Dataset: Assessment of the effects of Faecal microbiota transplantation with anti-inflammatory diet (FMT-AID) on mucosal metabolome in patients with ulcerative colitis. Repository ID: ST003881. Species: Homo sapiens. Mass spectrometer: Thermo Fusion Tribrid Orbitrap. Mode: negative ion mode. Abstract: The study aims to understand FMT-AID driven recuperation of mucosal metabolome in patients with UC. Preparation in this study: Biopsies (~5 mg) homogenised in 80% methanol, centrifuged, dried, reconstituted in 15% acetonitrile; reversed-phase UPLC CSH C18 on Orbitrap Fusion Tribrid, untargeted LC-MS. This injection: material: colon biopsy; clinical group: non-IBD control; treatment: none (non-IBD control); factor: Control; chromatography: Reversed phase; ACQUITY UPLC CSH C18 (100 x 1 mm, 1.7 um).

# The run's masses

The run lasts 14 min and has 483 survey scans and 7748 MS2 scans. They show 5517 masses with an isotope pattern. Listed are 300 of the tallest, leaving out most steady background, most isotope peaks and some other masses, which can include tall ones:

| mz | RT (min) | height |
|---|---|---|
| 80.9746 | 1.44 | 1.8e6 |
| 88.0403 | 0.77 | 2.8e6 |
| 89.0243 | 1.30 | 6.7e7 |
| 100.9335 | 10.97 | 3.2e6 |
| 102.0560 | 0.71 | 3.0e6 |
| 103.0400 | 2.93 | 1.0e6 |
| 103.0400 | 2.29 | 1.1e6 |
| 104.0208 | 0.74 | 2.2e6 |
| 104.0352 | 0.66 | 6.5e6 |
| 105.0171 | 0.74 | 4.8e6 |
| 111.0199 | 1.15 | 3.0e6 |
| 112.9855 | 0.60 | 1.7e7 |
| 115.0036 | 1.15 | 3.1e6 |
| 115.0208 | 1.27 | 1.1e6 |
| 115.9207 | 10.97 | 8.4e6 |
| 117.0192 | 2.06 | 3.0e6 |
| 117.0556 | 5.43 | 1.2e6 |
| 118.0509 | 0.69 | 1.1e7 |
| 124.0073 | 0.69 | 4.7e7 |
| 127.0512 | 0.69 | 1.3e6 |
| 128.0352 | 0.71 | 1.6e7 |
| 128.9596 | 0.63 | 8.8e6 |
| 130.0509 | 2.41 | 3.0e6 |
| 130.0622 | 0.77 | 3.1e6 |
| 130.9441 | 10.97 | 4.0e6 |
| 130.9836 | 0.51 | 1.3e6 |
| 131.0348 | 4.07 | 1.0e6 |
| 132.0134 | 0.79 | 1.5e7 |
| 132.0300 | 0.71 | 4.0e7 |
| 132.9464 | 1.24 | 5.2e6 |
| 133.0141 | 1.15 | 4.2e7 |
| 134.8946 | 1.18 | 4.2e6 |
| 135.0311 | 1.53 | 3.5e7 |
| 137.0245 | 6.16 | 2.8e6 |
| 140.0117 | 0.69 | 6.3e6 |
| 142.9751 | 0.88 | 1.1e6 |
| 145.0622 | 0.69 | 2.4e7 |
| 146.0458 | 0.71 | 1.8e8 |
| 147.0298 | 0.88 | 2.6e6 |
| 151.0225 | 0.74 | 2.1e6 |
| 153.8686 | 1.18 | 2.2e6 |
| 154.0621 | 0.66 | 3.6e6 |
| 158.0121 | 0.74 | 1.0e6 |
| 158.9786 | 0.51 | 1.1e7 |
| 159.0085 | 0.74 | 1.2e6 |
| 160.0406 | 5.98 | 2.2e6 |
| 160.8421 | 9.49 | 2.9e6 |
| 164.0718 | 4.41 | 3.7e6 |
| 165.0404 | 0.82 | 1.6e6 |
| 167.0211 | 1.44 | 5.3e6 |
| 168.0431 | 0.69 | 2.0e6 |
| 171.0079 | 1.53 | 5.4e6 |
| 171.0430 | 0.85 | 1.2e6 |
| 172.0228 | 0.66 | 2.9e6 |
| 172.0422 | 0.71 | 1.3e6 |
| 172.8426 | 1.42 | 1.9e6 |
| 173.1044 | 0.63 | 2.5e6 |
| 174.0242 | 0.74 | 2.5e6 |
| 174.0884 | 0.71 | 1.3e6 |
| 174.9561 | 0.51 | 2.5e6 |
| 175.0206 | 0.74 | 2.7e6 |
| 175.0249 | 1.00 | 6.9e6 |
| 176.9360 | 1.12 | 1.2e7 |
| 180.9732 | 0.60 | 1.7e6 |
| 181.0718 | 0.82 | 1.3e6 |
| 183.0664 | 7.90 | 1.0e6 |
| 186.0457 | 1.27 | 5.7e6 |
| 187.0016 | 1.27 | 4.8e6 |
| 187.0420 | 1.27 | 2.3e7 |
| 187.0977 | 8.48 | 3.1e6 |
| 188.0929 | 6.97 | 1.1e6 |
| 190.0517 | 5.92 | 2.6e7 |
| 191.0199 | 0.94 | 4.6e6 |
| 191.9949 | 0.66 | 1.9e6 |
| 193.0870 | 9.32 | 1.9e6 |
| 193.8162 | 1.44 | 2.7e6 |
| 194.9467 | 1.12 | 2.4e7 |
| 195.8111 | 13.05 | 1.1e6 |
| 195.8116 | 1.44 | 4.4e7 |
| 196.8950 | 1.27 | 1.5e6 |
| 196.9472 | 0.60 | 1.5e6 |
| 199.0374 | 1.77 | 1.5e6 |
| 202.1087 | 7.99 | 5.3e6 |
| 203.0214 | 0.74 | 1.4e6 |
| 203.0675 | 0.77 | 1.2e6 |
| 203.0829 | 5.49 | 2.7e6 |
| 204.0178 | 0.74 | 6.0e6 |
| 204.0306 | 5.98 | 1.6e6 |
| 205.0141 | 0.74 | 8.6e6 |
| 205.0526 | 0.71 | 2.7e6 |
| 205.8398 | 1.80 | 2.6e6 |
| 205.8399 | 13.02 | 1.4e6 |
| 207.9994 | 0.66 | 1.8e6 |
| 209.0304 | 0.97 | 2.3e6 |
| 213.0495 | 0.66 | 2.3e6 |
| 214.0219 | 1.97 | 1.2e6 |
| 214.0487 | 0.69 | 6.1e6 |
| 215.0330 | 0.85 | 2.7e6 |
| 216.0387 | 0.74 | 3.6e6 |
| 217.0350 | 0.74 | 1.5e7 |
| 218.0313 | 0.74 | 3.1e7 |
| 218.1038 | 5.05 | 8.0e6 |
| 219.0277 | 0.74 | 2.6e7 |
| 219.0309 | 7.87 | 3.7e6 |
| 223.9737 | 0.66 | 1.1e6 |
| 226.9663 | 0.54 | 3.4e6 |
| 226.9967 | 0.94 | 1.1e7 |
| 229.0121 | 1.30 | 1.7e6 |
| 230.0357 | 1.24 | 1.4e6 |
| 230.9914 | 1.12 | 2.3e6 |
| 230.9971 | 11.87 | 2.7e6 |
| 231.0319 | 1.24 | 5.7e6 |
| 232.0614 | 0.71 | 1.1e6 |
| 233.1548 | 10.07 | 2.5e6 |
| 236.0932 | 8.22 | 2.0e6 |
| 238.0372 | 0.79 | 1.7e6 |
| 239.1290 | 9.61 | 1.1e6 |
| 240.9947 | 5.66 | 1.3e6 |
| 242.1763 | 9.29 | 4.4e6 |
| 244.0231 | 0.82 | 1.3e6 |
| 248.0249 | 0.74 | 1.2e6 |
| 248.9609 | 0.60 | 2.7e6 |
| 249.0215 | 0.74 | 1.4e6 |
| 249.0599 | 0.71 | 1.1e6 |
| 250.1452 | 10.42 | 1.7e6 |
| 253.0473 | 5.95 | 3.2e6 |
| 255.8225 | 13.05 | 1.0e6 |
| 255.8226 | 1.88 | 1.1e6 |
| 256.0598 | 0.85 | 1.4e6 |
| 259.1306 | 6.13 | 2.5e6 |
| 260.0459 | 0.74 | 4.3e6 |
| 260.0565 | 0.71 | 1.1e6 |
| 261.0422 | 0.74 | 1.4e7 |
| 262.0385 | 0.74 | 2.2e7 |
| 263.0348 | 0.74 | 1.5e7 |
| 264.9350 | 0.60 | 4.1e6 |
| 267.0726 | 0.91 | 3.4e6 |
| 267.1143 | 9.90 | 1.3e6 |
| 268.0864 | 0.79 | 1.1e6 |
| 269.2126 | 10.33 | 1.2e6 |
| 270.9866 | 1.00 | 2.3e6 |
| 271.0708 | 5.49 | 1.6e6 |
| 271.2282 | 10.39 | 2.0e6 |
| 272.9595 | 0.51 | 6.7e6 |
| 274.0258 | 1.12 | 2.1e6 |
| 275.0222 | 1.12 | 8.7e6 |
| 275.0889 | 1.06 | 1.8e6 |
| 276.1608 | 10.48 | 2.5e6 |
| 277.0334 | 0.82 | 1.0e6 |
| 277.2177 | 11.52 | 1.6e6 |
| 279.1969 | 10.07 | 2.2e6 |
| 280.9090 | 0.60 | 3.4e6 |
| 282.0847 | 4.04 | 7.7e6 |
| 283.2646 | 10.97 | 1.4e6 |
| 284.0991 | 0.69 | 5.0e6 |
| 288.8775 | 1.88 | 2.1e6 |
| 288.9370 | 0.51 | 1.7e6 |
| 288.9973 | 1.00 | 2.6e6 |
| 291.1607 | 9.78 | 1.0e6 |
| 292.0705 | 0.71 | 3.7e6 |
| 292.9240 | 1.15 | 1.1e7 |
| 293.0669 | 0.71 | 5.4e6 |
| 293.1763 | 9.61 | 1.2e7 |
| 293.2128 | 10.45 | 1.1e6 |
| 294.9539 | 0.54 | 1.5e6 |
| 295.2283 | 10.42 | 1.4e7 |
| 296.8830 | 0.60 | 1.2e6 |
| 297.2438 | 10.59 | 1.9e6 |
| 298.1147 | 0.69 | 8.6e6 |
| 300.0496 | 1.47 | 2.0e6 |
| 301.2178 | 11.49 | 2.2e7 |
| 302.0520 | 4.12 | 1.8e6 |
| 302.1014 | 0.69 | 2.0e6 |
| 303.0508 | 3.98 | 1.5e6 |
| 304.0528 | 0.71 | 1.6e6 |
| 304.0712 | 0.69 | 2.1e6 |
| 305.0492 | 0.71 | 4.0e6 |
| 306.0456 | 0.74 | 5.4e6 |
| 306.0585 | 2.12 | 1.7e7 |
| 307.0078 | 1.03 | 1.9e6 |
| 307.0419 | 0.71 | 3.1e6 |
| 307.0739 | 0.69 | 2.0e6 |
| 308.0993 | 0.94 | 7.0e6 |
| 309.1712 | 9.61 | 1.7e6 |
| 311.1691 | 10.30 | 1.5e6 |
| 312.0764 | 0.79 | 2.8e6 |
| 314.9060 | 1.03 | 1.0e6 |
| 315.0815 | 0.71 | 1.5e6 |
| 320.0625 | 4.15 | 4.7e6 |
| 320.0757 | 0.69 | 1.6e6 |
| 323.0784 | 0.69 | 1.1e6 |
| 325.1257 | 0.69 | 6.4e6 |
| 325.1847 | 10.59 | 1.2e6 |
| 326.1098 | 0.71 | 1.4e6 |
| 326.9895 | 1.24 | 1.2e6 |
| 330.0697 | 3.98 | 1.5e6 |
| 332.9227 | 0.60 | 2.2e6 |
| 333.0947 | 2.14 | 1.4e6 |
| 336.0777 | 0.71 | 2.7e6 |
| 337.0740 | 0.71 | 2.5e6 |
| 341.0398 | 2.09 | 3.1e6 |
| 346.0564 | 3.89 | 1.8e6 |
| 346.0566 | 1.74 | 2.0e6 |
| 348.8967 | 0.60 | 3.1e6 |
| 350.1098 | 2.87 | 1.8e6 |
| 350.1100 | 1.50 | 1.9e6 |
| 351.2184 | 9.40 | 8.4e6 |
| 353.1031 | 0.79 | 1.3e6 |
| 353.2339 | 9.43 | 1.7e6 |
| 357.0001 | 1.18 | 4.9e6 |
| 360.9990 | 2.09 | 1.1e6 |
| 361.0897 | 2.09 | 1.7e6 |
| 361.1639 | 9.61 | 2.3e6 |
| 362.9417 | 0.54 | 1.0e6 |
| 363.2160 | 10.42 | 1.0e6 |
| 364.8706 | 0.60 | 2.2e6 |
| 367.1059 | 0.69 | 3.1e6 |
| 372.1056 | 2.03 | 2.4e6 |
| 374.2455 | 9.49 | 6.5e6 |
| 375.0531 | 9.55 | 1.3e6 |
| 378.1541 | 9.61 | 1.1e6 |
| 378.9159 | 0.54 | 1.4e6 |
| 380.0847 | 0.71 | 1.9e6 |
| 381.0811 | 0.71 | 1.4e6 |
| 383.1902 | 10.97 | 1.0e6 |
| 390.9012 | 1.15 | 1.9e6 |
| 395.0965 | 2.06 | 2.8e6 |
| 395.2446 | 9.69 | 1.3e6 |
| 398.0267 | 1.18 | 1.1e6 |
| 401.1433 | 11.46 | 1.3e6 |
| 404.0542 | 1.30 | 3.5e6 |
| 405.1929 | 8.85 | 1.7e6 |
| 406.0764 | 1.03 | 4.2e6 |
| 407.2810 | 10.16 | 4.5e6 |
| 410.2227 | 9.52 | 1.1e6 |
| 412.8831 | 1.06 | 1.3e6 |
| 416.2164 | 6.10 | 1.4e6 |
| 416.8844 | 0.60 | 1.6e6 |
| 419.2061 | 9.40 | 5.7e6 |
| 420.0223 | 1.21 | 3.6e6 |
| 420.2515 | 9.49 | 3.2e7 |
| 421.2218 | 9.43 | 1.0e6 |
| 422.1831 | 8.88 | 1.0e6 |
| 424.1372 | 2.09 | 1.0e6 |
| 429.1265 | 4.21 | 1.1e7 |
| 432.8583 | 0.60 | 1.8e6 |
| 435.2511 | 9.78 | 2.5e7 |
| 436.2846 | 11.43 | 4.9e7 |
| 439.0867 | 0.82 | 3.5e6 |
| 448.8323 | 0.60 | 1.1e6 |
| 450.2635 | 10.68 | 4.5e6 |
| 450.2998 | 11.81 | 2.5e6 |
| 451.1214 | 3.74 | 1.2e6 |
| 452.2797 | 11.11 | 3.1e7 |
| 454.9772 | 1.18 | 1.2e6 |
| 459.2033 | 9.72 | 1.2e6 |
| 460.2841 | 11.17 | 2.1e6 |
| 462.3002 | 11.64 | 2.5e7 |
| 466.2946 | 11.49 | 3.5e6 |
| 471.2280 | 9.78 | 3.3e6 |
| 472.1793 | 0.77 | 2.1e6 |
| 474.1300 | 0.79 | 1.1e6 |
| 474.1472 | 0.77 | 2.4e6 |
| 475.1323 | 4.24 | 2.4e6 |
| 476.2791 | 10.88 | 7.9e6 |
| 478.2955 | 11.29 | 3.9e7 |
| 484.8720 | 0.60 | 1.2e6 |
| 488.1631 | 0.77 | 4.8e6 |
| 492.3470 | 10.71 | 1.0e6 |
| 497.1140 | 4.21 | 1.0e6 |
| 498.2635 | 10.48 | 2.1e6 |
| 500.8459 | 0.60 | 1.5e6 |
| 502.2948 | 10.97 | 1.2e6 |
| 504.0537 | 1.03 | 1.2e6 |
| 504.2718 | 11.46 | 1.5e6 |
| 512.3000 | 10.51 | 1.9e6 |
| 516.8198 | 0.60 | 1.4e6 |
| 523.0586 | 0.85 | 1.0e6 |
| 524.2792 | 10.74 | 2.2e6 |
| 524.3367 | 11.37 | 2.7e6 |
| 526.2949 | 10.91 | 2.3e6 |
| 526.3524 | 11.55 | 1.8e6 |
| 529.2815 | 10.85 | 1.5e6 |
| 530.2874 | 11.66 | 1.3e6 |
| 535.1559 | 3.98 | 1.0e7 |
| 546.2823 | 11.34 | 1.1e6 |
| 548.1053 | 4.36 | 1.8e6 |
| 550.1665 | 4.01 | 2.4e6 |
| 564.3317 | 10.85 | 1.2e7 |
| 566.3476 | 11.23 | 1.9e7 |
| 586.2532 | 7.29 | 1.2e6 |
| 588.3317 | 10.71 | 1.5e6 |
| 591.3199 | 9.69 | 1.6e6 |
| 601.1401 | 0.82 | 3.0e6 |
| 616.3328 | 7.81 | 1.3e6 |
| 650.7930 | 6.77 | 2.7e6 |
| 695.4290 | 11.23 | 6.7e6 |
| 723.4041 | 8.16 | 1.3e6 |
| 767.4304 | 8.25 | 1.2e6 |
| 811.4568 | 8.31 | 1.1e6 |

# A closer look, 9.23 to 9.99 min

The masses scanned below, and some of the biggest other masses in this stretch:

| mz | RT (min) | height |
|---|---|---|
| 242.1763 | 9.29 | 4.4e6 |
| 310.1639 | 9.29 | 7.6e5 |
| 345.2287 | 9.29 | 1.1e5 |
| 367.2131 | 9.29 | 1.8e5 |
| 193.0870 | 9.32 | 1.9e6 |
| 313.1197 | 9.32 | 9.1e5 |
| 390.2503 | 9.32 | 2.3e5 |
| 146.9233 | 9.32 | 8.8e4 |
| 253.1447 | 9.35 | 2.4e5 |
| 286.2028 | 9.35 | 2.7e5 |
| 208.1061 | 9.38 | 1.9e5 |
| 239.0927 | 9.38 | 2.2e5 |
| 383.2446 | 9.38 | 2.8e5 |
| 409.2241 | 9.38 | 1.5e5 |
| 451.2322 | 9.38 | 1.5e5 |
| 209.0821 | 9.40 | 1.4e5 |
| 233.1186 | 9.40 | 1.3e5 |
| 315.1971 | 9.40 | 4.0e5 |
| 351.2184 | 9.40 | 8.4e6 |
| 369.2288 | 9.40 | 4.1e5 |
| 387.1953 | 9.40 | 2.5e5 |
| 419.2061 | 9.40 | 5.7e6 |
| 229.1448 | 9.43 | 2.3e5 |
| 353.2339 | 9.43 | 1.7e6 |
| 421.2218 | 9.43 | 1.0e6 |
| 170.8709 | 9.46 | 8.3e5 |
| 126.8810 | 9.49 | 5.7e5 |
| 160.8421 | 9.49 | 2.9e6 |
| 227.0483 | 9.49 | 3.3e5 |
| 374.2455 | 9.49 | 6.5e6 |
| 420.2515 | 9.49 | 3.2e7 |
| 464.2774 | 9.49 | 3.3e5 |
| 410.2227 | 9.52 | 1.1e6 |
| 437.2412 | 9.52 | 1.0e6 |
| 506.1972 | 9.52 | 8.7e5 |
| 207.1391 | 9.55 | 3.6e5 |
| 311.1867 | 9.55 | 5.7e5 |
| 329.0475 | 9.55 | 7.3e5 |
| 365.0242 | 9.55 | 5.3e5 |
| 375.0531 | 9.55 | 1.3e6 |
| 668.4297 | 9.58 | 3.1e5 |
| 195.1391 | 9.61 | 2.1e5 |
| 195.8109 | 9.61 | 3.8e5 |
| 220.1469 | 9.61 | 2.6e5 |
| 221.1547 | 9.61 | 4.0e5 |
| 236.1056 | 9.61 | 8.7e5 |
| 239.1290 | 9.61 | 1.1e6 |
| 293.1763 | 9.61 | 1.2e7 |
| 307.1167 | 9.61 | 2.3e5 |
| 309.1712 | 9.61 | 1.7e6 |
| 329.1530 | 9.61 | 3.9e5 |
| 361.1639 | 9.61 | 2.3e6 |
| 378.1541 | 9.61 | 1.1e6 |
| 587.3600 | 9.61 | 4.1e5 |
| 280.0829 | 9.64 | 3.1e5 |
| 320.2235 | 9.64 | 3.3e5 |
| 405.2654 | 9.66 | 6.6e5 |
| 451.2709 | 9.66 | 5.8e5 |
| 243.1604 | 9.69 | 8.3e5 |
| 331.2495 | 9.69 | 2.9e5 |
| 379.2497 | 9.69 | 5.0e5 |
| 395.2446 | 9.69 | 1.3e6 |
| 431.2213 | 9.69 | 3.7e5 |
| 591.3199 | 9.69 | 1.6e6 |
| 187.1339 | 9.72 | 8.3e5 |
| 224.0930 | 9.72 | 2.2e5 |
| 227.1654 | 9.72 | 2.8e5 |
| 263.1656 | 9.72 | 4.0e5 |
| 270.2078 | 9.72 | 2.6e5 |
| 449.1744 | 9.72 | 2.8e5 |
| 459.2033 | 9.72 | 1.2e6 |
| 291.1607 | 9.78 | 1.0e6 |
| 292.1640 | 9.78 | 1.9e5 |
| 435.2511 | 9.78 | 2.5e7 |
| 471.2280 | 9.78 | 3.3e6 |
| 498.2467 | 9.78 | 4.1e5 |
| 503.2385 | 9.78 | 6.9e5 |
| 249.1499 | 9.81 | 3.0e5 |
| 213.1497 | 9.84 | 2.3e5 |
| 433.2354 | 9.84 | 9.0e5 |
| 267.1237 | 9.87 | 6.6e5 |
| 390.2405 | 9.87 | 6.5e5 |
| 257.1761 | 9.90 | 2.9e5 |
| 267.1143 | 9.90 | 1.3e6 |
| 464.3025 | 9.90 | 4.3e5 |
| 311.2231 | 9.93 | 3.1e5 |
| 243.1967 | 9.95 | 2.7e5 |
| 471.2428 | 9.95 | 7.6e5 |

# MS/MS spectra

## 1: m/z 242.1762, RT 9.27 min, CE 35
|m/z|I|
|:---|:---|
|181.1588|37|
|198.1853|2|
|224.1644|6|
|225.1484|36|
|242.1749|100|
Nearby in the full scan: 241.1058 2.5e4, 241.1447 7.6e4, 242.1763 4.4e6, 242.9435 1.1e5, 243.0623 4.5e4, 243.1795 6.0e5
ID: Ion formula C13H24NO3-; adduct and structure open. (p = 1.00). Likely class: Fatty Acyls.
Annotated peaks: 181.1588: C12H21O- (loss of CH3NO2); 198.1853: C12H24NO- (loss of CO2); 224.1644: C13H22NO2- (loss of H2O); 225.1484: C13H21O3- (loss of NH3); 242.1749: C13H24NO3- precursor

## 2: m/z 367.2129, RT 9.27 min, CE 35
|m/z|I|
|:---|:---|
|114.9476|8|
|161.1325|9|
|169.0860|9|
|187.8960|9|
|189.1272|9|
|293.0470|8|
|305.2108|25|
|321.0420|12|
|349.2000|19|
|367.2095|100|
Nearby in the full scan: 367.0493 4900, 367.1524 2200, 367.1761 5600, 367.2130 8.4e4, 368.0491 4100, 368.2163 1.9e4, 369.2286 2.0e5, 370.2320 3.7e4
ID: Ion formula C20H31O6-; adduct and structure open. (p = 0.94).
Annotated peaks: 161.1325: C12H17-; 169.0860: C9H13O3-; 189.1272: C13H17O-; 305.2108: C19H29O3- (loss of CH2O3); 349.2000: C20H29O5- (loss of H2O); 367.2095: C20H31O6- precursor

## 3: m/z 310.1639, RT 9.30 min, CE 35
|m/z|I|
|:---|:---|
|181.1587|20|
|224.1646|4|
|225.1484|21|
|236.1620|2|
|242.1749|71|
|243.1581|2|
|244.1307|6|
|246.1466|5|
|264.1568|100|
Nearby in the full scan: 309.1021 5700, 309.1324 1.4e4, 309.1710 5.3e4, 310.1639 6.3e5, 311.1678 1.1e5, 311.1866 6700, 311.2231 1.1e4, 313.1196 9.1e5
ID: Ion formula C14H25NNaO5-; adduct and structure open. (p = 0.98). Likely class: Fatty Acyls. This ion alone may not settle the call.
Annotated peaks: 181.1587: C12H21O-; 224.1646: C13H22NO2- (loss of CH3NaO3); 225.1484: C13H21O3- (loss of CH4NNaO2); 242.1749: C13H24NO3- (loss of CHNaO2); 246.1466: C13H21NNaO2- (loss of CH2O2 + H2O); 264.1568: C13H23NNaO3- (loss of CH2O2)

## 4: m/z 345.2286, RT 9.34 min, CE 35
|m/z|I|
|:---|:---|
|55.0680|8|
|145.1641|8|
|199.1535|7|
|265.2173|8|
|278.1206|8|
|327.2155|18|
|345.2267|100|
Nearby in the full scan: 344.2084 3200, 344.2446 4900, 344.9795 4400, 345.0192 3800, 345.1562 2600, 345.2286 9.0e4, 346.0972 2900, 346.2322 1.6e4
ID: Tentative composition C18H33O6-.

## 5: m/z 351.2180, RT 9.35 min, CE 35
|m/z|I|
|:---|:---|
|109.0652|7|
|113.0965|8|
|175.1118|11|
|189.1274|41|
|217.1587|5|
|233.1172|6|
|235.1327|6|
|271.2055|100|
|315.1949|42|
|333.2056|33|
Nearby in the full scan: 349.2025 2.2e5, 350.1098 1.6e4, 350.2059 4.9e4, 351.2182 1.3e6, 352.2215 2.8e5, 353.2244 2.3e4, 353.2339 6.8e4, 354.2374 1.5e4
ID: [M-H]-, C20H32O5, CCCCCC(O)C=CC1C(O)CC(=O)C1CC=CCCCC(=O)O, Prostaglandin E2 [level 2] Could also be prostaglandin h2 (CCCCCC(O)C=CC1C2CC(OO2)C1CC=CCCCC(=O)O). Belongs to Fatty Acyls.
Annotated peaks: 109.0652: C7H9O-; 113.0965: C7H13O-; 175.1118: C12H15O-; 189.1274: C13H17O-; 217.1587: C15H21O-; 233.1172: C14H17O3-; 235.1327: C14H19O3-; 271.2055: C19H27O- (loss of CH4O4); 315.1949: C20H27O3- (loss of 2 H2O); 333.2056: C20H29O4- (loss of H2O)

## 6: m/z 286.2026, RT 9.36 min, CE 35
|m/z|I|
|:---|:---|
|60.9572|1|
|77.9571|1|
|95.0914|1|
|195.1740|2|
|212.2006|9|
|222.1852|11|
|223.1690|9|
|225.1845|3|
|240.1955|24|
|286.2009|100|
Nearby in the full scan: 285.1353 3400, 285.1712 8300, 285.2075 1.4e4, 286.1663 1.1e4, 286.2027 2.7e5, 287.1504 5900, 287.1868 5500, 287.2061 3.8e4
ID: Ion formula C15H28NO4-; adduct and structure open. (p = 0.98).
Annotated peaks: 195.1740: C13H23O- (loss of C2H5NO3); 212.2006: C13H26NO- (loss of C2H2O3); 222.1852: C14H24NO- (loss of CH2O2 + H2O); 223.1690: C14H23O2- (loss of CH5NO2); 225.1845: C14H25O2- (loss of CH3NO2); 240.1955: C14H26NO2- (loss of CH2O2); 286.2009: C15H28NO4- precursor

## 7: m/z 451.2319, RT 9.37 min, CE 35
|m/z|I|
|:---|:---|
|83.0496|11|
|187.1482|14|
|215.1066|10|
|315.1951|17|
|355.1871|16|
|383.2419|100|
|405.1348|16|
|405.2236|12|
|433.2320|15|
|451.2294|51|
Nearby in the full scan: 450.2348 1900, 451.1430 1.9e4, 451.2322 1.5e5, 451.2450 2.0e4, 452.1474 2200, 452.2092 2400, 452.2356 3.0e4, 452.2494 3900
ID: Tentative composition C22H36NaO8-. This ion alone may not settle the call. (p = 0.73).
Annotated peaks: 83.0496: C5H7O-; 187.1482: C14H19-; 215.1066: C14H15O2-; 315.1951: C20H27O3-; 383.2419: C21H35O6- (loss of CHNaO2); 405.2236: C21H34NaO6- (loss of CH2O2); 451.2294: C22H36NaO8- precursor

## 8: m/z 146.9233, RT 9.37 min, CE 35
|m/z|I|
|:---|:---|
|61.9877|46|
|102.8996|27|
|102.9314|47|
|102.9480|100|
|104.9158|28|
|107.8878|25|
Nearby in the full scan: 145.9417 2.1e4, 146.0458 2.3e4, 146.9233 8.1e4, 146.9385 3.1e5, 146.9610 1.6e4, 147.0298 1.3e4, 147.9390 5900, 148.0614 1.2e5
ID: Likely inorganic or metal-containing ion. (p = 0.65) The spectrum may be mixed.

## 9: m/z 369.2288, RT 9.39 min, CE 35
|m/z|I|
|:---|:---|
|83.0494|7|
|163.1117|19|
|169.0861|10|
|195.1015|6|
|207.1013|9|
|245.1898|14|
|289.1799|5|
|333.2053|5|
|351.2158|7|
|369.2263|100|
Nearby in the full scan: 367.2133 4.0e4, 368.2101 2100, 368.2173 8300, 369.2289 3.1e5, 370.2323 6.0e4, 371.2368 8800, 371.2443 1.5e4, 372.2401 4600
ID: Ion C20H33O6-, likely [M-H]- of C20H34O6; structure open. (p = 0.95). Likely class: Fatty Acyls.
Annotated peaks: 83.0494: C5H7O-; 163.1117: C11H15O-; 169.0861: C9H13O3-; 195.1015: C11H15O3-; 207.1013: C12H15O3-; 245.1898: C17H25O-; 289.1799: C18H25O3-; 333.2053: C20H29O4- (loss of 2 H2O); 351.2158: C20H31O5- (loss of H2O); 369.2263: C20H33O6- precursor

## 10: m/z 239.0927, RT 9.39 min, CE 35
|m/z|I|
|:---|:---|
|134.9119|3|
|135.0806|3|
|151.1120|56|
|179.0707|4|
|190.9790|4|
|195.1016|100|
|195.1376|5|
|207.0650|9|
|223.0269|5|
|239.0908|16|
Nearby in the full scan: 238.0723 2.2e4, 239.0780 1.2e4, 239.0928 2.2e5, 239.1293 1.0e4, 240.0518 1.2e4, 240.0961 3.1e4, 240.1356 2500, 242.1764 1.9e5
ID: Ion formula C12H15O5-; adduct and structure open. (p = 1.00).
Annotated peaks: 151.1120: C10H15O- (loss of C2O4); 179.0707: C10H11O3- (loss of C2H4O2); 195.1016: C11H15O3- (loss of CO2); 207.0650: C11H11O4- (loss of CH4O); 239.0908: C12H15O5- precursor

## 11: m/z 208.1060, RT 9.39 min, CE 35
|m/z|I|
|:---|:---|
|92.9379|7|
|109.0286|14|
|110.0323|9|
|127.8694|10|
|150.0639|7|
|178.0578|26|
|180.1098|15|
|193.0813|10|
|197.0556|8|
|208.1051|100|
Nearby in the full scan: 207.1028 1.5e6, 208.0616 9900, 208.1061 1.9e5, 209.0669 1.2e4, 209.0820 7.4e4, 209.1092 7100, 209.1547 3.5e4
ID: Tentative composition C12H15O3-. What was isolated is the M+1 isotope of that ion.

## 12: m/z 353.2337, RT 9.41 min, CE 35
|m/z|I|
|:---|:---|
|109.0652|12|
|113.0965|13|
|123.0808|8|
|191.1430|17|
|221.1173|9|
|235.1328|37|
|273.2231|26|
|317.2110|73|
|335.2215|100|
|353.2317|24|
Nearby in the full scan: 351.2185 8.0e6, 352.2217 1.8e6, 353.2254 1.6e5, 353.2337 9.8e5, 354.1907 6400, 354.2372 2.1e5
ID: Neutral formula C20H34O5 ([M-H]-); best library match alprostadil, SMILES CCCCCC(O)C=CC1C(O)CC(=O)C1CCCCCCC(=O)O. The spectrum does not separate it from Prostaglandin H1 (CCCCCC(O)C=CC1C2CC(OO2)C1CCCCCCC(=O)O). (Lipids and lipid-like molecules / Fatty Acyls).
Annotated peaks: 109.0652: C7H9O-; 113.0965: C7H13O-; 123.0808: C8H11O-; 191.1430: C13H19O-; 221.1173: C13H17O3-; 235.1328: C14H19O3-; 317.2110: C20H29O3- (loss of 2 H2O); 335.2215: C20H31O4- (loss of H2O); 353.2317: C20H33O5- precursor

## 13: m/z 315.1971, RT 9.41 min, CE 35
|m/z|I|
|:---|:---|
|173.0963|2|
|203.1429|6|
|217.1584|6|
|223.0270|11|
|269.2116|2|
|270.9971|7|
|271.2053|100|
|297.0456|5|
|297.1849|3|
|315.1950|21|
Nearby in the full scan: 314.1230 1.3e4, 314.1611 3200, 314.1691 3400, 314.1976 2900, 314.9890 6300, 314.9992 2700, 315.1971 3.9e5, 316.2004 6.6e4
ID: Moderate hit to 15-deoxy-PGJ2, CCCCCC=CC=C1C(=O)C=CC1CC=CCCCC(=O)O; C20H28O3 as [M-H]-. The formula is firmer than the structure. The isomer CCCCC=CC=CC1=C(C=CCCCCC(=O)O)CCC1=O fits about as well. (Fatty Acyls).
Annotated peaks: 173.0963: C12H13O-; 203.1429: C14H19O-; 217.1584: C15H21O- (loss of C5H6O2); 271.2053: C19H27O- (loss of CO2); 297.1849: C20H25O2- (loss of H2O); 315.1950: C20H27O3- precursor

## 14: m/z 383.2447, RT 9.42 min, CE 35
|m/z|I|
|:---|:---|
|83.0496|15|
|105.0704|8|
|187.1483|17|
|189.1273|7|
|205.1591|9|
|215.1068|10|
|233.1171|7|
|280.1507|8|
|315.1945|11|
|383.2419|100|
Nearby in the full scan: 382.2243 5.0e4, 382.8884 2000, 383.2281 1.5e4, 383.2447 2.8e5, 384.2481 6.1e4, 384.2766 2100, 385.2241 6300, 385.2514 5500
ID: Ion formula C21H35O6-; adduct and structure open. (p = 0.99). Likely class: Fatty Acyls.
Annotated peaks: 83.0496: C5H7O-; 105.0704: C8H9-; 187.1483: C14H19-; 189.1273: C13H17O-; 205.1591: C14H21O-; 315.1945: C20H27O3-; 383.2419: C21H35O6- precursor

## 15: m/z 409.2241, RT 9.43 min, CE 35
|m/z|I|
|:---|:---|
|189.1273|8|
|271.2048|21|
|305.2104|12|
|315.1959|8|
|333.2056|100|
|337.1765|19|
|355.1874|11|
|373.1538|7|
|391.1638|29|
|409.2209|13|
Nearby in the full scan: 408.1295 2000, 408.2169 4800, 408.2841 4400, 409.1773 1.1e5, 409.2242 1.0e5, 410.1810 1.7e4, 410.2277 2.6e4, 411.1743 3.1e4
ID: Ion formula C22H33O7-; adduct and structure open. (p = 0.98).
Annotated peaks: 189.1273: C13H17O-; 271.2048: C19H27O-; 305.2104: C19H29O3-; 333.2056: C20H29O4- (loss of C2H4O3); 409.2209: C22H33O7- precursor

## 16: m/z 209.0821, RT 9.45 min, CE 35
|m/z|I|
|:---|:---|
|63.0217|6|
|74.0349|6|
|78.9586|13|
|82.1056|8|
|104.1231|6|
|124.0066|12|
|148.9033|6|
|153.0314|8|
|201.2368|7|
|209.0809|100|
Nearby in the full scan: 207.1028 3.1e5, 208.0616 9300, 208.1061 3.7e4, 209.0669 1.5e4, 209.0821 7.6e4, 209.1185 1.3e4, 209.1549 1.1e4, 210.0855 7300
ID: Tentative composition C11H13O4-.

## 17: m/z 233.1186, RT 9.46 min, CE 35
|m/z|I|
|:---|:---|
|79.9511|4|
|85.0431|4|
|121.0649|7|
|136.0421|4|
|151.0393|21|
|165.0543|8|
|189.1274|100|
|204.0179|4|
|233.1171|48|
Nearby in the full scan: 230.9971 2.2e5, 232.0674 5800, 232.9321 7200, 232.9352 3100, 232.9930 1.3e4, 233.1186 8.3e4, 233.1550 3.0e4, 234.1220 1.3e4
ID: Ion formula C14H17O3-; adduct and structure open. (p = 0.99).
Annotated peaks: 121.0649: C8H9O-; 151.0393: C8H7O3- (loss of C6H10); 165.0543: C9H9O3- (loss of C5H8); 189.1274: C13H17O- (loss of CO2); 233.1171: C14H17O3- precursor

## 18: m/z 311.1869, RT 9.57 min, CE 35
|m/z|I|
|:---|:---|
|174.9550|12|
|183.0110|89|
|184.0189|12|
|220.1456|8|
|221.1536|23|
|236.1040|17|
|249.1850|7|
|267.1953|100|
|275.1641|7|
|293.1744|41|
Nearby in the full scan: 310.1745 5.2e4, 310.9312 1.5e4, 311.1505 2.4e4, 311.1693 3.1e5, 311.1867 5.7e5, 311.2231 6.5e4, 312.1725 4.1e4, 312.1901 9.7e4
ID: Ion formula C17H27O5-; adduct and structure open. This ion alone may not settle the call. (p = 0.97).
Annotated peaks: 221.1536: C14H21O2- (loss of C3H6O3); 236.1040: C13H16O4-•; 249.1850: C16H25O2- (loss of CH2O3); 267.1953: C16H27O3- (loss of CO2); 275.1641: C17H23O3- (loss of 2 H2O); 293.1744: C17H25O4- (loss of H2O)

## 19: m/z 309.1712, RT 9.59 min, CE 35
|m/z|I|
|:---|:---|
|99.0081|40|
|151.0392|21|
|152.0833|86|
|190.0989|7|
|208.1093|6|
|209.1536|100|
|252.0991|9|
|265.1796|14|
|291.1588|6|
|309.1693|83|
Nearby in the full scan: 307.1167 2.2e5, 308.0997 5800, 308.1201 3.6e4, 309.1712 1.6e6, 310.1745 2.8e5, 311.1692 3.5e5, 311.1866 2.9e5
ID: Ion formula C17H25O5-; adduct and structure open. (p = 1.00).
Annotated peaks: 99.0081: C4H3O3-; 151.0392: C8H7O3-; 152.0833: C9H12O2-•; 209.1536: C13H21O2-; 265.1796: C16H25O3- (loss of CO2); 291.1588: C17H23O4- (loss of H2O); 309.1693: C17H25O5- precursor

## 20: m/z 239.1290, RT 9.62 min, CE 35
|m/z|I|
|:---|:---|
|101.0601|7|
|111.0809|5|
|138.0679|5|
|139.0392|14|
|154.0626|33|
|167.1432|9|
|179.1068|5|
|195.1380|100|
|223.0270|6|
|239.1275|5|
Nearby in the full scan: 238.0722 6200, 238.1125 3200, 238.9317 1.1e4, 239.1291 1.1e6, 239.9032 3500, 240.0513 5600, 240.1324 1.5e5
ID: Ion formula C13H19O4-; adduct and structure open. (p = 0.99).
Annotated peaks: 101.0601: C5H9O2-; 111.0809: C7H11O-; 139.0392: C7H7O3-; 154.0626: C8H10O3-•; 167.1432: C11H19O- (loss of C2O3); 179.1068: C11H15O2- (loss of C2H4O2); 195.1380: C12H19O2- (loss of CO2); 239.1275: C13H19O4- precursor

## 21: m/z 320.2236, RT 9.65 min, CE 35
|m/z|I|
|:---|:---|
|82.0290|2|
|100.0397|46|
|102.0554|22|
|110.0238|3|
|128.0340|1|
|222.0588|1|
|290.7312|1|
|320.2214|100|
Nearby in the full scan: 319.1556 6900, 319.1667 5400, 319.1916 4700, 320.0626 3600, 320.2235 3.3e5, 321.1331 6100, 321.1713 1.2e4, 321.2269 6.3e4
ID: Ion C19H30NO3-, likely [M-H]- of C19H31NO3; structure open. (p = 0.98). Likely class: Benzene and substituted derivatives.
Annotated peaks: 82.0290: C4H4NO-; 100.0397: C4H6NO2-; 102.0554: C4H8NO2-; 110.0238: C5H4NO2-; 320.2214: C19H30NO3- precursor
Possible structures for C19H31NO3 [M-H]- (probability): CC(C)(C)c1cc(CCC(=O)NCCO)cc(C(C)(C)C)c1O 0.49; none of these 0.51

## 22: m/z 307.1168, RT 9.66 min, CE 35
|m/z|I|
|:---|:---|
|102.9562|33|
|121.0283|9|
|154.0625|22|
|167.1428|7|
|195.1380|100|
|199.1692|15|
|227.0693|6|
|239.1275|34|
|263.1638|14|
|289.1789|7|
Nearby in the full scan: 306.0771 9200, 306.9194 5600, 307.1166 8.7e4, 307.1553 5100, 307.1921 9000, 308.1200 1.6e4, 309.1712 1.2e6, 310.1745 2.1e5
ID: Ion C14H20NaO6-, likely [M-H+HCOONa]- of C13H20O4; structure open. This ion alone may not settle the call. (p = 0.85).
Annotated peaks: 121.0283: C7H5O2-; 154.0625: C8H10O3-•; 167.1428: C11H19O-; 195.1380: C12H19O2-; 239.1275: C13H19O4- (loss of CHNaO2)

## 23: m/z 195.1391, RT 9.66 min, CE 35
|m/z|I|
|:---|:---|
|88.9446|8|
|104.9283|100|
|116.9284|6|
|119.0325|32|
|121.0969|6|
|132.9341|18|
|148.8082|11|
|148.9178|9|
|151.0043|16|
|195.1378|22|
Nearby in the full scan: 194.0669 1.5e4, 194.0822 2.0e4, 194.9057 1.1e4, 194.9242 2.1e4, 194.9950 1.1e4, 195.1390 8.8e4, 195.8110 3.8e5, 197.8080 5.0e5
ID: Tentative composition C12H19O2-. May be an in-source fragment. Some main peaks are unassigned, so the spectrum may be mixed. The spectrum may be mixed.

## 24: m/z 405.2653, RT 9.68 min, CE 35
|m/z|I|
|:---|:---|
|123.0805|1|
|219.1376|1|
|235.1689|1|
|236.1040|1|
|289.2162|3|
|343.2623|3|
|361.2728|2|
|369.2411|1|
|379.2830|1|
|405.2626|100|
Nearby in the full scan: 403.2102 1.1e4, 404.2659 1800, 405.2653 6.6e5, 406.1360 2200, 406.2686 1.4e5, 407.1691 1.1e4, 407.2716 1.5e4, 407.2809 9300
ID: Ion formula C24H37O5-; adduct and structure open. (p = 1.00). Likely class: Steroids and steroid derivatives.
Annotated peaks: 123.0805: C8H11O-; 219.1376: C14H19O2-; 235.1689: C15H23O2-; 236.1040: C13H16O4-•; 289.2162: C19H29O2-; 343.2623: C23H35O2- (loss of CH2O3); 361.2728: C23H37O3- (loss of CO2); 369.2411: C24H33O3- (loss of 2 H2O); 405.2626: C24H37O5- precursor

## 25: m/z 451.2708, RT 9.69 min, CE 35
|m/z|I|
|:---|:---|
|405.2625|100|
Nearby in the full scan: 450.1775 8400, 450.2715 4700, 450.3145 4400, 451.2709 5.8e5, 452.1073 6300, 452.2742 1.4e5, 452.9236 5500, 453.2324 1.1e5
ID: Ion formula C25H39O7-; adduct and structure open. (p = 1.00). Likely class: Steroids and steroid derivatives.
Annotated peaks: 405.2625: C24H37O5- (loss of CH2O2)

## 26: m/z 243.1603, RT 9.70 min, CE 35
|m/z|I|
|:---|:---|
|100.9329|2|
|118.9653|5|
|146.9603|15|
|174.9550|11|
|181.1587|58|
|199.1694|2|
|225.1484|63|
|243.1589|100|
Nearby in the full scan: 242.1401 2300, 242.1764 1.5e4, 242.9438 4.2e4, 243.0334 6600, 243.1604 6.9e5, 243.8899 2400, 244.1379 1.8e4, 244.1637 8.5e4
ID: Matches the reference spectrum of Brassylic acid. Formula C13H24O4, ion [M-H]-, structure O=C(O)CCCCCCCCCCCC(=O)O. Branching and double-bond position are not determined by this spectrum. Belongs to Lipids and lipid-like molecules / Fatty Acyls.
Annotated peaks: 181.1587: C12H21O- (loss of CH2O3); 199.1694: C12H23O2- (loss of CO2); 225.1484: C13H21O3- (loss of H2O); 243.1589: C13H23O4- precursor

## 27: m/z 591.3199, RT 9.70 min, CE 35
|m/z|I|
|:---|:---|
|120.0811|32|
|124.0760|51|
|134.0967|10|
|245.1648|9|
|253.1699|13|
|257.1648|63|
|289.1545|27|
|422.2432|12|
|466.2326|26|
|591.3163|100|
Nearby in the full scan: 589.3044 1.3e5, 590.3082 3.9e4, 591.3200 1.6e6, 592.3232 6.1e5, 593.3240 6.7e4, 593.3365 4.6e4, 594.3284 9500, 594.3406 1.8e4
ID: Ion C33H43N4O6-, likely [M-H]- of C33H44N4O6; structure open. (p = 0.99). Likely class: Tetrapyrroles and derivatives.
Annotated peaks: 120.0811: C8H10N-; 124.0760: C7H10NO-; 134.0967: C9H12N-; 245.1648: C15H21N2O-; 253.1699: C17H21N2-; 257.1648: C16H21N2O-; 289.1545: C16H21N2O3-; 422.2432: C25H32N3O3-; 466.2326: C26H32N3O5-; 591.3163: C33H43N4O6- precursor
Possible structures for C33H44N4O6 [M-H]- (probability): Urobilinogen, CCC1=C(C)C(Cc2[nH]c(Cc3[nH]c(CC4NC(=O)C(C)=C4CC)c(C)c3CCC(=O)O)c(CCC(=O)O)c2C)NC1=O 0.43; CCC1=C(C)C(Cc2[nH]c(Cc3[nH]c(CC4NC(=O)C(CC)=C4C)c(C)c3CCC(=O)O)c(CCC(=O)O)c2C)NC1=O 0.06; none of these 0.51

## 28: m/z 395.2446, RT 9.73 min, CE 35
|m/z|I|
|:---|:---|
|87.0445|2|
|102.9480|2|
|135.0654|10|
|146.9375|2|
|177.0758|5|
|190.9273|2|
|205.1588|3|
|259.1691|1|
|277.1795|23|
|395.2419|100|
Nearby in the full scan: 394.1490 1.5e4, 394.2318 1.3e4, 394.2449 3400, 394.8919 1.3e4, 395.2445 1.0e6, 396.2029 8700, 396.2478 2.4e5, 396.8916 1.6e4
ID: Ion formula C22H35O6-; adduct and structure open. (p = 1.00).
Annotated peaks: 87.0445: C4H7O2-; 135.0654: C5H11O4-; 177.0758: C7H13O5-; 205.1588: C14H21O-; 259.1691: C17H23O2-; 277.1795: C17H25O3-; 395.2419: C22H35O6- precursor

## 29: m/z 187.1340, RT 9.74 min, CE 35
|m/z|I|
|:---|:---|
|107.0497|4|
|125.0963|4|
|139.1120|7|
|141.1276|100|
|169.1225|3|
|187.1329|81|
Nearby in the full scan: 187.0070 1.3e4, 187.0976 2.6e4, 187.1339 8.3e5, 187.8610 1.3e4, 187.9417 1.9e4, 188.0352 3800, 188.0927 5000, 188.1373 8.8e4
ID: Ion formula C10H19O3-; adduct and structure open. (p = 1.00). Likely class: Fatty Acyls.
Annotated peaks: 107.0497: C7H7O-; 139.1120: C9H15O- (loss of CH4O2); 141.1276: C9H17O- (loss of CH2O2); 187.1329: C10H19O3- precursor

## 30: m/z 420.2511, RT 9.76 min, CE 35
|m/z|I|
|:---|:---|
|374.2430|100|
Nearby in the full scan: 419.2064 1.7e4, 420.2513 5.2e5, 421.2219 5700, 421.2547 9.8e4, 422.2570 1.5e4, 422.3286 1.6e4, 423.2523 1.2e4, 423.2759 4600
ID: Ion formula C22H34N3O5-; adduct and structure open. (p = 0.96). Likely class: Benzene and substituted derivatives. This scan alone may not settle the call.
Annotated peaks: 374.2430: C21H32N3O3- (loss of CH2O2)

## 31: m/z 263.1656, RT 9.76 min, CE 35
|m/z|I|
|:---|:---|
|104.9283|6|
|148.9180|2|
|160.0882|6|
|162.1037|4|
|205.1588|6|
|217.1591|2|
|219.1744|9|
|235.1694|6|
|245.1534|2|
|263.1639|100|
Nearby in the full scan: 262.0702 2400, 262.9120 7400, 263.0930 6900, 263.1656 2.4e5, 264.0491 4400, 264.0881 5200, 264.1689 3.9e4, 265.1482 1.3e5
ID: Ion formula C16H23O3-; adduct and structure open. May be an in-source fragment. (p = 0.99).
Annotated peaks: 160.0882: C11H12O-•; 162.1037: C11H14O-•; 205.1588: C14H21O- (loss of C2H2O2); 217.1591: C15H21O- (loss of CH2O2); 219.1744: C15H23O- (loss of CO2); 235.1694: C15H23O2- (loss of CO); 245.1534: C16H21O2- (loss of H2O); 263.1639: C16H23O3- precursor

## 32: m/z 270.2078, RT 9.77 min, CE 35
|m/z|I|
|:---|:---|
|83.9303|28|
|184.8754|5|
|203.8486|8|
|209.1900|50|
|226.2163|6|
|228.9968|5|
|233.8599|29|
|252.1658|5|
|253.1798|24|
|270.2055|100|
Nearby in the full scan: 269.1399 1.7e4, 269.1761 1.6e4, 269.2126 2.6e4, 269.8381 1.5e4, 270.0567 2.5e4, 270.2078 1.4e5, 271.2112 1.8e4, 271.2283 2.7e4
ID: Ion C15H28NO3-, likely [M-H]- of C15H29NO3; structure open.

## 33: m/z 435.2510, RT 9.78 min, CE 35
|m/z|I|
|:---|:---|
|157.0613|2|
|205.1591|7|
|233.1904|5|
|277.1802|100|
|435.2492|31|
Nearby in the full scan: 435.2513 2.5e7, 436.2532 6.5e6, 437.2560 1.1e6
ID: Ion C23H35N2O6-, likely [M-H]- of C23H36N2O6; structure open. (p = 0.97). Likely class: Carboxylic acids and derivatives.
Annotated peaks: 205.1591: C14H21O-; 233.1904: C16H25O-; 277.1802: C17H25O3-; 435.2492: C23H35N2O6- precursor
Possible structures for C23H36N2O6 [M-H]- (probability): CC(C)(C)c1cc(CCC(=O)OCCNC(=O)C(=O)NCCO)cc(C(C)(C)C)c1O (in silico) 0.21; none of these 0.79

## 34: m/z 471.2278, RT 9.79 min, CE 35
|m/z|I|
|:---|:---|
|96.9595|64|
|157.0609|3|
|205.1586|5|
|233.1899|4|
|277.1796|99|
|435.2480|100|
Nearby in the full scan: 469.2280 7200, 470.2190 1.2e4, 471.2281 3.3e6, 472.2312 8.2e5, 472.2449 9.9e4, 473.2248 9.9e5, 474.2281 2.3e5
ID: Elutes with scan 33, and the two masses fit one molecule, C23H36N2O6, as [M-H]- there and [M+Cl]- here. The ion is then C23H36ClN2O6-.
Annotated peaks: 205.1586: C14H21O-; 233.1899: C16H25O-; 277.1796: C17H25O3-; 435.2480: C23H35N2O6- (loss of HCl)
Possible structures for C23H36N2O6 [M+Cl]- (probability): CC(C)(C)c1cc(CCC(=O)OCCNC(=O)C(=O)NCCO)cc(C(C)(C)C)c1O (in silico) 0.21; none of these 0.79

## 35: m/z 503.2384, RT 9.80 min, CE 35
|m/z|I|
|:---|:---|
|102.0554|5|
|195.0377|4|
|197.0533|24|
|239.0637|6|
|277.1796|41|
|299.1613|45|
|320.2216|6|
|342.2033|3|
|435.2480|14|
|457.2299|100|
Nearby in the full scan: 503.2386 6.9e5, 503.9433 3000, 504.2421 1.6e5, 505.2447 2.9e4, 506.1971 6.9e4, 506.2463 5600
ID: Comes out with scan 33, and the two masses fit one molecule, C23H36N2O6, as [M-H]- there and [M-H+HCOONa]- here. The ion is then C24H36N2NaO8-.
Annotated peaks: 102.0554: C4H8NO2-; 195.0377: C6H8N2NaO4-; 197.0533: C6H10N2NaO4-; 239.0637: C8H12N2NaO5-; 277.1796: C17H25O3-; 299.1613: C17H24NaO3-; 320.2216: C19H30NO3-; 435.2480: C23H35N2O6- (loss of CHNaO2); 457.2299: C23H34N2NaO6- (loss of CH2O2)

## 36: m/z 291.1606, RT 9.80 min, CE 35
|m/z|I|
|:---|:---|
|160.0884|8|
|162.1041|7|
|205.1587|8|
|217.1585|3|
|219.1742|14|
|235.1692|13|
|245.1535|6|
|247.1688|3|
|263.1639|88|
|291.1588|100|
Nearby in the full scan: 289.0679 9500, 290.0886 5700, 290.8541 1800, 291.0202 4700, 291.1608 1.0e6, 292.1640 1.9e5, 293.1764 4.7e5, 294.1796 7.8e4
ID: Ion formula C17H23O4-; adduct and structure open. (p = 1.00).
Annotated peaks: 205.1587: C14H21O- (loss of C3H2O3); 219.1742: C15H23O- (loss of C2O3); 235.1692: C15H23O2- (loss of C2O2); 245.1535: C16H21O2- (loss of CH2O2); 263.1639: C16H23O3- (loss of CO); 291.1588: C17H23O4- precursor

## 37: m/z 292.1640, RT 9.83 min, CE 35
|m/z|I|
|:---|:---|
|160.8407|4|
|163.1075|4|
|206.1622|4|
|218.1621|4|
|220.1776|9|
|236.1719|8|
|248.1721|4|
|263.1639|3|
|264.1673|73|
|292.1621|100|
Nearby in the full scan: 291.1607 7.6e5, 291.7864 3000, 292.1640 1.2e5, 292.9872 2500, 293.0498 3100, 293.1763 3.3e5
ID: Ion formula C17H23O4-; adduct and structure open. What was isolated is the M+1 isotope of that ion.

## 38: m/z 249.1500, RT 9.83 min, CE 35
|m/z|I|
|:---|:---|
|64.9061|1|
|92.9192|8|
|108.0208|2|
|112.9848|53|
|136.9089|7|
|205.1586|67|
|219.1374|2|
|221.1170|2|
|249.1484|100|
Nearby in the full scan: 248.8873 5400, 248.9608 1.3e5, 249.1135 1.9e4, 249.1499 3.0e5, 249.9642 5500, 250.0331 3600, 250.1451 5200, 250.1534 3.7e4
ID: Ion C15H21O3-, likely [M-H]- of C15H22O3; structure open. (p = 0.96).
Annotated peaks: 205.1586: C14H21O- (loss of CO2); 249.1484: C15H21O3- precursor
Possible structures for C15H22O3 [M-H]- (probability): 3,5-Di-Tert-Butyl-4-Hydroxybenzoic Acid, CC(C)(C)c1cc(C(=O)O)cc(C(C)(C)C)c1O 0.15; 3,5-ditert-butyl-2-hydroxybenzoic acid, CC(C)(C)c1cc(C(=O)O)c(O)c(C(C)(C)C)c1 0.06; none of these 0.79

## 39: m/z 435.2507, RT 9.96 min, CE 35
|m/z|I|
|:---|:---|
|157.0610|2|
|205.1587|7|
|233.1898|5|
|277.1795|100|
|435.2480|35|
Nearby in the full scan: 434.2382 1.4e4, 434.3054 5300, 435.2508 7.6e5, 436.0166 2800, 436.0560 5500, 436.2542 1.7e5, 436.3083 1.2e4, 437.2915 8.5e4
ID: Ion C23H35N2O6-, likely [M-H]- of C23H36N2O6; structure open. (p = 0.97). Likely class: Carboxylic acids and derivatives.
Annotated peaks: 205.1587: C14H21O-; 233.1898: C16H25O-; 277.1795: C17H25O3-; 435.2480: C23H35N2O6- precursor
Possible structures for C23H36N2O6 [M-H]- (probability): CC(C)(C)c1cc(CCC(=O)OCCNC(=O)C(=O)NCCO)cc(C(C)(C)C)c1O (in silico) 0.21; none of these 0.79

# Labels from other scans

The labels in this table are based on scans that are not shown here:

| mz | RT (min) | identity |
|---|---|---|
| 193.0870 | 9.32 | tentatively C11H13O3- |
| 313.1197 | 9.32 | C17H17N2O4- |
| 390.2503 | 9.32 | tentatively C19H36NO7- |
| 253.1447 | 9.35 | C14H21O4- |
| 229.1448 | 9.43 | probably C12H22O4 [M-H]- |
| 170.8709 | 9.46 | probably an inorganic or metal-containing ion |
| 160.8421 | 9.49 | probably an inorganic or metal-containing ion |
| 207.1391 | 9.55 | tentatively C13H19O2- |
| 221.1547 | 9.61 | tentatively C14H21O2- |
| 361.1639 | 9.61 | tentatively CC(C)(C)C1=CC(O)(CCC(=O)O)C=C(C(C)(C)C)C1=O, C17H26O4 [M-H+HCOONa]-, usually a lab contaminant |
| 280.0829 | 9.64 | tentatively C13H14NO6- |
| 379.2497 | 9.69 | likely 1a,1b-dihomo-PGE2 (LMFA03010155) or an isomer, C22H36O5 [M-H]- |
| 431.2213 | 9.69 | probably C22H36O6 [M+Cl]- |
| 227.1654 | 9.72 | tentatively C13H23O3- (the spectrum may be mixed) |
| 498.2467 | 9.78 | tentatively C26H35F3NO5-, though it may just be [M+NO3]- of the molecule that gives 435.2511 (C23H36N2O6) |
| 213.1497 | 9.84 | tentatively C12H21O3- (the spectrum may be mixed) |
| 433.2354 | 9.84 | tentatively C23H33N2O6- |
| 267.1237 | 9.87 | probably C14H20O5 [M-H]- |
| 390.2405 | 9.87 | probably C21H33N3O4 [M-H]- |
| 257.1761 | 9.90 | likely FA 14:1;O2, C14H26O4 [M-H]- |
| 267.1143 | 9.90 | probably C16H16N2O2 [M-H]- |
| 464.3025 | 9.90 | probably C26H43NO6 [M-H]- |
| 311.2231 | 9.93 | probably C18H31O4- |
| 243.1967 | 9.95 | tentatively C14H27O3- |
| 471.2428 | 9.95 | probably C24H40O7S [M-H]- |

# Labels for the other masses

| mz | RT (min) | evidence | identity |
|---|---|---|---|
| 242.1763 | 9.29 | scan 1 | C13H24NO3- |
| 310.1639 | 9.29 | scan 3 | probably C14H25NNaO5- |
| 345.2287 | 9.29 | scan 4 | tentatively C18H33O6- |
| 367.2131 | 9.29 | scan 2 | C20H31O6- |
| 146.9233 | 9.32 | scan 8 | probably an inorganic or metal-containing ion |
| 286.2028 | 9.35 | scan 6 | C15H28NO4- |
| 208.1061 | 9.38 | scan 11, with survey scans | probably an isotope peak of 207.1028 |
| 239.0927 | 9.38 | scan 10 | C12H15O5- |
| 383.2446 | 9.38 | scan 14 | C21H35O6- |
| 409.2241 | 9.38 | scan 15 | C22H33O7- |
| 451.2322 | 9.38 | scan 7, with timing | probably [M-H+CH3COONa]- of the molecule that gives 369.2288 (C20H34O6) |
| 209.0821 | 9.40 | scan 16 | tentatively C11H13O4- |
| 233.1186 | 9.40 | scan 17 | C14H17O3- |
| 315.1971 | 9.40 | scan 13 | tentatively 15-deoxy-PGJ2 or an isomer, C20H28O3 [M-H]- |
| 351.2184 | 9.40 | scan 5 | putatively Prostaglandin E2 or an isomer, C20H32O5 [M-H]- |
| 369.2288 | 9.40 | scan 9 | probably C20H34O6 [M-H]- |
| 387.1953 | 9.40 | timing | probably [M+Cl]- of the molecule that gives 351.2184 (putatively Prostaglandin E2 or an isomer) |
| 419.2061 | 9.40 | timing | probably [M-H+HCOONa]- of the molecule that gives 351.2184 (putatively Prostaglandin E2 or an isomer) |
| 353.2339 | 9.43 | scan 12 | putatively alprostadil or an isomer, C20H34O5 [M-H]- |
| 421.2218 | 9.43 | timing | probably [M-H+HCOONa]- of the molecule that gives 353.2339 (putatively alprostadil or an isomer) |
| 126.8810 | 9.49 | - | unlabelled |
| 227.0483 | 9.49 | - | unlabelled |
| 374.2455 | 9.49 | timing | probably [M-H]- of the molecule that gives 420.2515 (C21H33N3O3) |
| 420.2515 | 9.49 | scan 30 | probably C22H34N3O5-, which with 374.2455, 410.2227 and 437.2412 fits [M+HCOO]- of C21H33N3O3 |
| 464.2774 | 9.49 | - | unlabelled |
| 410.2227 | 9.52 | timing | probably [M+Cl]- of the molecule that gives 420.2515 (C21H33N3O3) |
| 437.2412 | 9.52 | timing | probably [M+NO3]- of the molecule that gives 420.2515 (C21H33N3O3) |
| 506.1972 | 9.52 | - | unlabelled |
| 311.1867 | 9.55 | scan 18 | probably C17H27O5- |
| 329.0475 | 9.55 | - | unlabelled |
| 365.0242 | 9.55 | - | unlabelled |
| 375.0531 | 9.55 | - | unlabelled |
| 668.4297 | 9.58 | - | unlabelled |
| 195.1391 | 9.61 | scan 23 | tentatively C12H19O2- (the spectrum may be mixed) |
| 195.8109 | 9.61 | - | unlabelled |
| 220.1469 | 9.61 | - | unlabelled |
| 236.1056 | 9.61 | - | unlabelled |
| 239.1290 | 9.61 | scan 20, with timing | probably [M-H]- of the molecule that gives 307.1167 (C13H20O4) |
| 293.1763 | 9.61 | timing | probably [M-H]- of the molecule that gives 361.1639 (tentatively CC(C)(C)C1=CC(O)(CCC(=O)O)C=C(C(C)(C)C)C1=O), usually a lab contaminant |
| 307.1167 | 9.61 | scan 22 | probably C13H20O4 [M-H+HCOONa]- |
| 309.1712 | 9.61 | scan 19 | C17H25O5- |
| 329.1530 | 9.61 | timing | probably [M+Cl]- of the molecule that gives 361.1639 (tentatively CC(C)(C)C1=CC(O)(CCC(=O)O)C=C(C(C)(C)C)C1=O), usually a lab contaminant |
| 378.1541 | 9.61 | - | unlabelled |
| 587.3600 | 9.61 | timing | probably [2M-H]- of the molecule that gives 361.1639 (tentatively CC(C)(C)C1=CC(O)(CCC(=O)O)C=C(C(C)(C)C)C1=O), usually a lab contaminant |
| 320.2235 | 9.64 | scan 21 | probably C19H31NO3 [M-H]- |
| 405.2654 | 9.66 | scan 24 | C24H37O5- |
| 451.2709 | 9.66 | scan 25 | C25H39O7- |
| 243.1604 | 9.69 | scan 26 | putatively Brassylic acid or an isomer, C13H24O4 [M-H]-, usually a lab contaminant |
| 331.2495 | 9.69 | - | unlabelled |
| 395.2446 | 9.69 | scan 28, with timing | probably [M-H]- of the molecule that gives 431.2213 (C22H36O6) |
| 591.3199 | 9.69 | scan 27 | probably C33H44N4O6 [M-H]- |
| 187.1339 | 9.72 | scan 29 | C10H19O3- |
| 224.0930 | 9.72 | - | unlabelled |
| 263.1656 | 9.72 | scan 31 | C16H23O3- |
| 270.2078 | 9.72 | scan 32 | probably C15H29NO3 [M-H]- |
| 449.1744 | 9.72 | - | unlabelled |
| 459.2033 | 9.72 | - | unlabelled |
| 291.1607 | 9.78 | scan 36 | C17H23O4- |
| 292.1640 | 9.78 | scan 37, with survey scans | probably an isotope peak of 291.1607 |
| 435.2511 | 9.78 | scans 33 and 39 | probably C23H36N2O6 [M-H]- |
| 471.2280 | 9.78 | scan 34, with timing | probably [M+Cl]- of the molecule that gives 435.2511 (C23H36N2O6) |
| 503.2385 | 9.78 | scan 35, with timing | probably [M-H+HCOONa]- of the molecule that gives 435.2511 (C23H36N2O6) |
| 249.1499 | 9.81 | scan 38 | probably C15H22O3 [M-H]- |

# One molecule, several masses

- At 9.40 min, 3 masses probably come from one molecule, putatively Prostaglandin E2 or an isomer (C20H32O5): 351.2184 [M-H]-, 387.1953 [M+Cl]- and 419.2061 [M-H+HCOONa]-.
- At 9.40 min, 2 masses probably come from one molecule, C20H34O6: 369.2288 [M-H]- and 451.2322 [M-H+CH3COONa]-.
- At 9.43 min, 2 masses probably come from one molecule, putatively alprostadil or an isomer (C20H34O5): 353.2339 [M-H]- and 421.2218 [M-H+HCOONa]-.
- At 9.49 min, 4 masses probably come from one molecule, C21H33N3O3: 420.2515 [M+HCOO]-, 374.2455 [M-H]-, 410.2227 [M+Cl]- and 437.2412 [M+NO3]-.
- At 9.61 min, 4 masses probably come from one molecule, tentatively CC(C)(C)C1=CC(O)(CCC(=O)O)C=C(C(C)(C)C)C1=O (C17H26O4), usually a lab contaminant: 361.1639 [M-H+HCOONa]-, 293.1763 [M-H]-, 329.1530 [M+Cl]- and 587.3600 [2M-H]-.
- At 9.61 min, 2 masses probably come from one molecule, C13H20O4: 307.1167 [M-H+HCOONa]- and 239.1290 [M-H]-.
- At 9.69 min, 2 masses probably come from one molecule, C22H36O6: 431.2213 [M+Cl]- and 395.2446 [M-H]-.
- At 9.78 min, 3 masses probably come from one molecule, C23H36N2O6: 435.2511 [M-H]-, 471.2280 [M+Cl]- and 503.2385 [M-H+HCOONa]-.